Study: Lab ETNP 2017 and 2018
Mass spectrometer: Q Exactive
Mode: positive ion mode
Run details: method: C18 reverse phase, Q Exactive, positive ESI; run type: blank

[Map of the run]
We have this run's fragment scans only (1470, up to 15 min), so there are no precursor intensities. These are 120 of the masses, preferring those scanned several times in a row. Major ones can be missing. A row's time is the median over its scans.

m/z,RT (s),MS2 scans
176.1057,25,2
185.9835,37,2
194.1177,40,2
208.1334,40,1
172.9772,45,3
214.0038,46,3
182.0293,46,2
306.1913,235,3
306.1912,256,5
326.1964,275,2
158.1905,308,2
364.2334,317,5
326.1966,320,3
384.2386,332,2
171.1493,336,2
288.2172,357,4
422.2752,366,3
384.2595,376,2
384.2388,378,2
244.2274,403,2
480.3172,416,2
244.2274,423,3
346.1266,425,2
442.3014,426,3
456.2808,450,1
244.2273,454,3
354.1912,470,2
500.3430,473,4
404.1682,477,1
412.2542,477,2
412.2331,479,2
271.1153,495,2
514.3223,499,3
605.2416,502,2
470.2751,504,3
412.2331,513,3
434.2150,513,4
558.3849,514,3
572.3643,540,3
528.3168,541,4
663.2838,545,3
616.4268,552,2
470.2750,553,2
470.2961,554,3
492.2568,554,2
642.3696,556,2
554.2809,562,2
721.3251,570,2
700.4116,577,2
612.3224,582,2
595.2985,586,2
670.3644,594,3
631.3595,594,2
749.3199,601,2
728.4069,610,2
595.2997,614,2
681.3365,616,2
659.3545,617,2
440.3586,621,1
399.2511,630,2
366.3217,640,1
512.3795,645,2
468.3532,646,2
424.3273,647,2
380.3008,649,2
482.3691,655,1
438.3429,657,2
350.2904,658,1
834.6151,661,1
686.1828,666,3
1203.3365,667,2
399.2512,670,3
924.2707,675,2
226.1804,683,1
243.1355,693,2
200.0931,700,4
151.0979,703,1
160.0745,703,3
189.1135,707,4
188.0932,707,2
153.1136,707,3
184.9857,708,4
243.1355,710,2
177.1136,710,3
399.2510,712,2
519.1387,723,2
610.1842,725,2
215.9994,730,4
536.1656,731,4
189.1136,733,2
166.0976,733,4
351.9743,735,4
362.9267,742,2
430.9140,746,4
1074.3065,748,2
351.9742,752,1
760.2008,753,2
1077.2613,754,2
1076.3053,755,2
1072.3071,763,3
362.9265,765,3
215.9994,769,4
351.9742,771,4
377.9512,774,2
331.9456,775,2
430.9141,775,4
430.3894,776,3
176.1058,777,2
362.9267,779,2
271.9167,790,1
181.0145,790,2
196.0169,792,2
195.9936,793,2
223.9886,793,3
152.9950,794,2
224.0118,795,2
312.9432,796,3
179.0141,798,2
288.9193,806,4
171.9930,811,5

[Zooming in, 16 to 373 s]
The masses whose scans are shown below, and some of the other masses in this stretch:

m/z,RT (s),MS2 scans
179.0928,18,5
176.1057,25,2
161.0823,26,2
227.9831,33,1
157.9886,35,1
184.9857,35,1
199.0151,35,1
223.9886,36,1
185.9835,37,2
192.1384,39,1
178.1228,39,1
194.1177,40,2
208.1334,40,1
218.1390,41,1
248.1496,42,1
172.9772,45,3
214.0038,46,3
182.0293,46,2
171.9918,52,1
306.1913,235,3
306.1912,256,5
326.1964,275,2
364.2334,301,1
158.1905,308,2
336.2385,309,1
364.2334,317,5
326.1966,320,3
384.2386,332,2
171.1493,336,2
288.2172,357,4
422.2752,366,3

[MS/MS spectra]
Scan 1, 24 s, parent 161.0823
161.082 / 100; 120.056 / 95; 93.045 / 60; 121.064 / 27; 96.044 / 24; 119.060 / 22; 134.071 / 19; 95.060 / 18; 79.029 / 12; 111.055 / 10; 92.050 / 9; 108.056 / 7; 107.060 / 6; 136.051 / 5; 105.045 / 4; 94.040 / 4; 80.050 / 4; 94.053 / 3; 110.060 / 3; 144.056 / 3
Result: Ion formula C8H9N4+; adduct and structure open.
Fragment ions:
  161.082 C8H9N4+ (precursor)
  134.071 C7H8N3+ (loss of HCN)
  121.064 C6H7N3+•
  120.056 C6H6N3+ (loss of C2H3N)
  119.060 C7H7N2+ (loss of CH2N2)
  108.056 C5H6N3+ (loss of C3H3N)
  107.060 C6H7N2+ (loss of C2H2N2)
  105.045 C6H5N2+ (loss of C2H4N2)
  95.060 C5H7N2+ (loss of C3H2N2)
  93.045 C5H5N2+ (loss of C3H4N2)
  92.050 C6H6N+ (loss of C2H3N3)
  79.029 C4H3N2+ (loss of C4H6N2)

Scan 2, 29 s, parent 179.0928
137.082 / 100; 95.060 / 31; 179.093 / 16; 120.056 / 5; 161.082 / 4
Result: Ion formula C8H11N4O+; adduct and structure open.
Fragment ions:
  179.093 C8H11N4O+ (precursor)
  137.082 C6H9N4+ (loss of C2H2O)
  120.056 C6H6N3+ (loss of C2H5NO)
  95.060 C5H7N2+ (loss of C3H4N2O)

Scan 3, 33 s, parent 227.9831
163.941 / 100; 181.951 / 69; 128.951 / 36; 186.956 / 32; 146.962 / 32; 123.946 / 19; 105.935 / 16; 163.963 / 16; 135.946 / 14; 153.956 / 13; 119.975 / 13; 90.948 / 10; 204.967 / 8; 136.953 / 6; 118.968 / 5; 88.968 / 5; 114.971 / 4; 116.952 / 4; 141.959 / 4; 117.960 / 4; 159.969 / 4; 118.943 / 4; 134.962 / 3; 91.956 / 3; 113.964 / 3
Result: Likely inorganic or metal-containing ion.

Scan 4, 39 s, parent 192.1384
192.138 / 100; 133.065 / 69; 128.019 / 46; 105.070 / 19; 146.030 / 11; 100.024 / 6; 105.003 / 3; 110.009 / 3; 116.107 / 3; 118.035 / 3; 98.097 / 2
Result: Ion formula C12H18NO+; adduct and structure open.
Fragment ions:
  192.138 C12H18NO+ (precursor)
  133.065 C9H9O+ (loss of C3H9N)
  105.070 C8H9+ (loss of C4H9NO)

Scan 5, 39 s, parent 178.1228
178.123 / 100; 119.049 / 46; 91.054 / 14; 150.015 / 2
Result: Ion formula C11H16NO+; adduct and structure open.
Possible structures for C11H16NO [M]+ (probability):
  15% trimethyl(phenacyl)azanium, C[N+](C)(C)CC(=O)c1ccccc1
  5% (2-formylphenyl)methyl-trimethylazanium, C[N+](C)(C)Cc1ccccc1C=O
  80% something else
Fragment ions:
  178.123 C11H16NO+ (precursor)
  119.049 C8H7O+ (loss of C3H9N)
  91.054 C7H7+ (loss of C4H9NO)

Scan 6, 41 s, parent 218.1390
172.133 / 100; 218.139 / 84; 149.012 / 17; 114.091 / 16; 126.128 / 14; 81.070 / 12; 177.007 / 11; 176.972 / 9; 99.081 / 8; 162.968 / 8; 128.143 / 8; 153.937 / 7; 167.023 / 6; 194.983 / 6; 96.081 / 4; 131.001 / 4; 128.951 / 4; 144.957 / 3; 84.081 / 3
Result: Ion formula C10H20NO4+; adduct and structure open. Likely class: Carboxylic acids and derivatives.
Fragment ions:
  218.139 C10H20NO4+ (precursor)
  172.133 C9H18NO2+ (loss of CH2O2)
  128.143 C8H18N+ (loss of C2H2O4)
  126.128 C8H16N+ (loss of C2H4O4)
  114.091 C6H12NO+
  99.081 C6H11O+
  96.081 C6H10N+
  81.070 C6H9+

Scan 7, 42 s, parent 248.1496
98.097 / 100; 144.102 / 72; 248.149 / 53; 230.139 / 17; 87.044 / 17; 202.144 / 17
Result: Likely formula C11H21NO5 ([M+H]+, ion C11H22NO5+). Likely class: Carboxylic acids and derivatives.
Fragment ions:
  248.149 C11H22NO5+ (precursor)
  230.139 C11H20NO4+ (loss of H2O)
  202.144 C10H20NO3+ (loss of CH2O2)
  144.102 C7H14NO2+
  98.097 C6H12N+
  87.044 C4H7O2+

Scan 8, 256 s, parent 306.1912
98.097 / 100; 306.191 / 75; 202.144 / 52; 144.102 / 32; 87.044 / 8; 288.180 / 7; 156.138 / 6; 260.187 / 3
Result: Likely formula C14H27NO6 ([M+H]+, ion C14H28NO6+). Likely class: Carboxylic acids and derivatives.
Fragment ions:
  306.191 C14H28NO6+ (precursor)
  288.180 C14H26NO5+ (loss of H2O)
  202.144 C10H20NO3+
  156.138 C9H18NO+
  144.102 C7H14NO2+
  98.097 C6H12N+
  87.044 C4H7O2+

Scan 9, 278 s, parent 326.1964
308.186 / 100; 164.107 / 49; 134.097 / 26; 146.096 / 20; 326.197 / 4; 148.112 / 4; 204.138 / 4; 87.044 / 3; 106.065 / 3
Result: Ion formula C17H28NO5+; adduct and structure open.
Fragment ions:
  326.197 C17H28NO5+ (precursor)
  308.186 C17H26NO4+ (loss of H2O)
  164.107 C10H14NO+
  148.112 C10H14N+
  146.096 C10H12N+
  134.097 C9H12N+

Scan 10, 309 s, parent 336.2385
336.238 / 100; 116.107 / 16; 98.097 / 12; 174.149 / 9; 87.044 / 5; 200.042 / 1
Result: Tentative composition C16H34NO6+.
Fragment ions:
  336.238 C16H34NO6+ (precursor)
  174.149 C9H20NO2+
  116.107 C6H14NO+
  98.097 C6H12N+
  87.044 C4H7O2+

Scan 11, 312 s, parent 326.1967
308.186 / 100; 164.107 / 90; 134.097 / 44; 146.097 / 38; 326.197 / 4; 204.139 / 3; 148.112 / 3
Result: Ion formula C17H28NO5+; adduct and structure open.
Fragment ions:
  326.197 C17H28NO5+ (precursor)
  308.186 C17H26NO4+ (loss of H2O)
  164.107 C10H14NO+
  146.097 C10H12N+
  134.097 C9H12N+

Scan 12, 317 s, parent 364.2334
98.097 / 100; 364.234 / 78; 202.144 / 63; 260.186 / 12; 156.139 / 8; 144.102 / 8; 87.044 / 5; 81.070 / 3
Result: Likely formula C17H33NO7 ([M+H]+, ion C17H34NO7+). Likely class: Carboxylic acids and derivatives.
Fragment ions:
  364.234 C17H34NO7+ (precursor)
  260.186 C13H26NO4+
  202.144 C10H20NO3+
  156.139 C9H18NO+
  144.102 C7H14NO2+
  98.097 C6H12N+
  87.044 C4H7O2+

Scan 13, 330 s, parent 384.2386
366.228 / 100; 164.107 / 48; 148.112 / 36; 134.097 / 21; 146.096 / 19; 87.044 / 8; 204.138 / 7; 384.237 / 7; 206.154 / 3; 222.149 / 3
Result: Ion formula C20H34NO6+; adduct and structure open.
Fragment ions:
  384.237 C20H34NO6+ (precursor)
  366.228 C20H32NO5+ (loss of H2O)
  204.138 C13H18NO+
  164.107 C10H14NO+
  148.112 C10H14N+
  146.096 C10H12N+
  134.097 C9H12N+
  87.044 C4H7O2+

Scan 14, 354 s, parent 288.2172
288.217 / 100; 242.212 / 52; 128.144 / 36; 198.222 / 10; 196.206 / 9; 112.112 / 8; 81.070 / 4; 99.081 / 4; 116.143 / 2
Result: Tentative composition C15H30NO4+.
Fragment ions:
  288.217 C15H30NO4+ (precursor)
  242.212 C14H28NO2+ (loss of CH2O2)
  198.222 C13H28N+ (loss of C2H2O4)
  196.206 C13H26N+ (loss of C2H4O4)
  128.144 C8H18N+
  112.112 C7H14N+
  99.081 C6H11O+
  81.070 C6H9+

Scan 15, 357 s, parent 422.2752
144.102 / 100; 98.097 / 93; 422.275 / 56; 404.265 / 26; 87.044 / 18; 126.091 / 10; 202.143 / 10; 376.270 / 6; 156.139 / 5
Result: Tentative composition C20H40NO8+. This ion alone may not settle the call.
Fragment ions:
  422.275 C20H40NO8+ (precursor)
  404.265 C20H38NO7+ (loss of H2O)
  376.270 C19H38NO6+ (loss of CH2O2)
  156.139 C9H18NO+
  144.102 C7H14NO2+
  126.091 C7H12NO+
  98.097 C6H12N+
  87.044 C4H7O2+

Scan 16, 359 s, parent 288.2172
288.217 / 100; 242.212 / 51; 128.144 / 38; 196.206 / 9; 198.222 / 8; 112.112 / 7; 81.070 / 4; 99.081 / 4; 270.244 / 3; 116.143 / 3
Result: Tentative composition C15H30NO4+.
Fragment ions:
  288.217 C15H30NO4+ (precursor)
  242.212 C14H28NO2+ (loss of CH2O2)
  198.222 C13H28N+ (loss of C2H2O4)
  196.206 C13H26N+ (loss of C2H4O4)
  128.144 C8H18N+
  116.143 C7H18N+
  112.112 C7H14N+
  99.081 C6H11O+
  81.070 C6H9+

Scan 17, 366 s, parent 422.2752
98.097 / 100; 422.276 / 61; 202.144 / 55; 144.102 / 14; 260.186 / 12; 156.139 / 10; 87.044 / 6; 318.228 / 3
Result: Tentative composition C20H40NO8+. This ion alone may not settle the call.
Fragment ions:
  422.276 C20H40NO8+ (precursor)
  260.186 C13H26NO4+
  202.144 C10H20NO3+
  156.139 C9H18NO+
  144.102 C7H14NO2+
  98.097 C6H12N+
  87.044 C4H7O2+

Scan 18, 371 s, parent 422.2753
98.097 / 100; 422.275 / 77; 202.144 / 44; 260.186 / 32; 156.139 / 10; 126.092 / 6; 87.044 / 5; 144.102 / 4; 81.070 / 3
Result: Tentative composition C20H40NO8+. This ion alone may not settle the call.
Fragment ions:
  422.275 C20H40NO8+ (precursor)
  260.186 C13H26NO4+
  202.144 C10H20NO3+
  156.139 C9H18NO+
  144.102 C7H14NO2+
  126.092 C7H12NO+
  98.097 C6H12N+
  87.044 C4H7O2+

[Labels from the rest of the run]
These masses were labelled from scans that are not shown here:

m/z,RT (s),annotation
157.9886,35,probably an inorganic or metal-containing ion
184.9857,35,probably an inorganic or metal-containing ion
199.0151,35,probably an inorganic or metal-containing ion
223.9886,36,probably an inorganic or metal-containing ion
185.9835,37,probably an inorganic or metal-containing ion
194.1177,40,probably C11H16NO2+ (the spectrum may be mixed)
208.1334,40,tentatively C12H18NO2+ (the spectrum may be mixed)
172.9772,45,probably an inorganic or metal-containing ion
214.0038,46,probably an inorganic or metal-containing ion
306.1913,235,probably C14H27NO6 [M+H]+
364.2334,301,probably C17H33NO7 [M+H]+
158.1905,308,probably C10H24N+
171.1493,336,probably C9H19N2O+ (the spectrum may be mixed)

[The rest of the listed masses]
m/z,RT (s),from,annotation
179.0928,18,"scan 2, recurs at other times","C8H11N4O+ (perhaps background, or a peak's tail)"
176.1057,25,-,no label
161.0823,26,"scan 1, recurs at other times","C8H9N4+ (perhaps background, or a peak's tail)"
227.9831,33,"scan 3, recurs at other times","probably an inorganic or metal-containing ion (perhaps background, or a peak's tail)"
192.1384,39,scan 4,C12H18NO+
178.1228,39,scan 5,C11H16NO+
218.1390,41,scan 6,C10H20NO4+
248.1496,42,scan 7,probably C11H21NO5 [M+H]+
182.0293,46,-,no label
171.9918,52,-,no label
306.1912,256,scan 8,probably C14H27NO6 [M+H]+
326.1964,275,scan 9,C17H28NO5+
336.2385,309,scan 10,tentatively C16H34NO6+
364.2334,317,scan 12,probably C17H33NO7 [M+H]+
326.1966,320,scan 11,C17H28NO5+
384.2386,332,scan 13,C20H34NO6+
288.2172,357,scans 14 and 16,tentatively C15H30NO4+
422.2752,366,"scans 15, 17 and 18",tentatively C20H40NO8+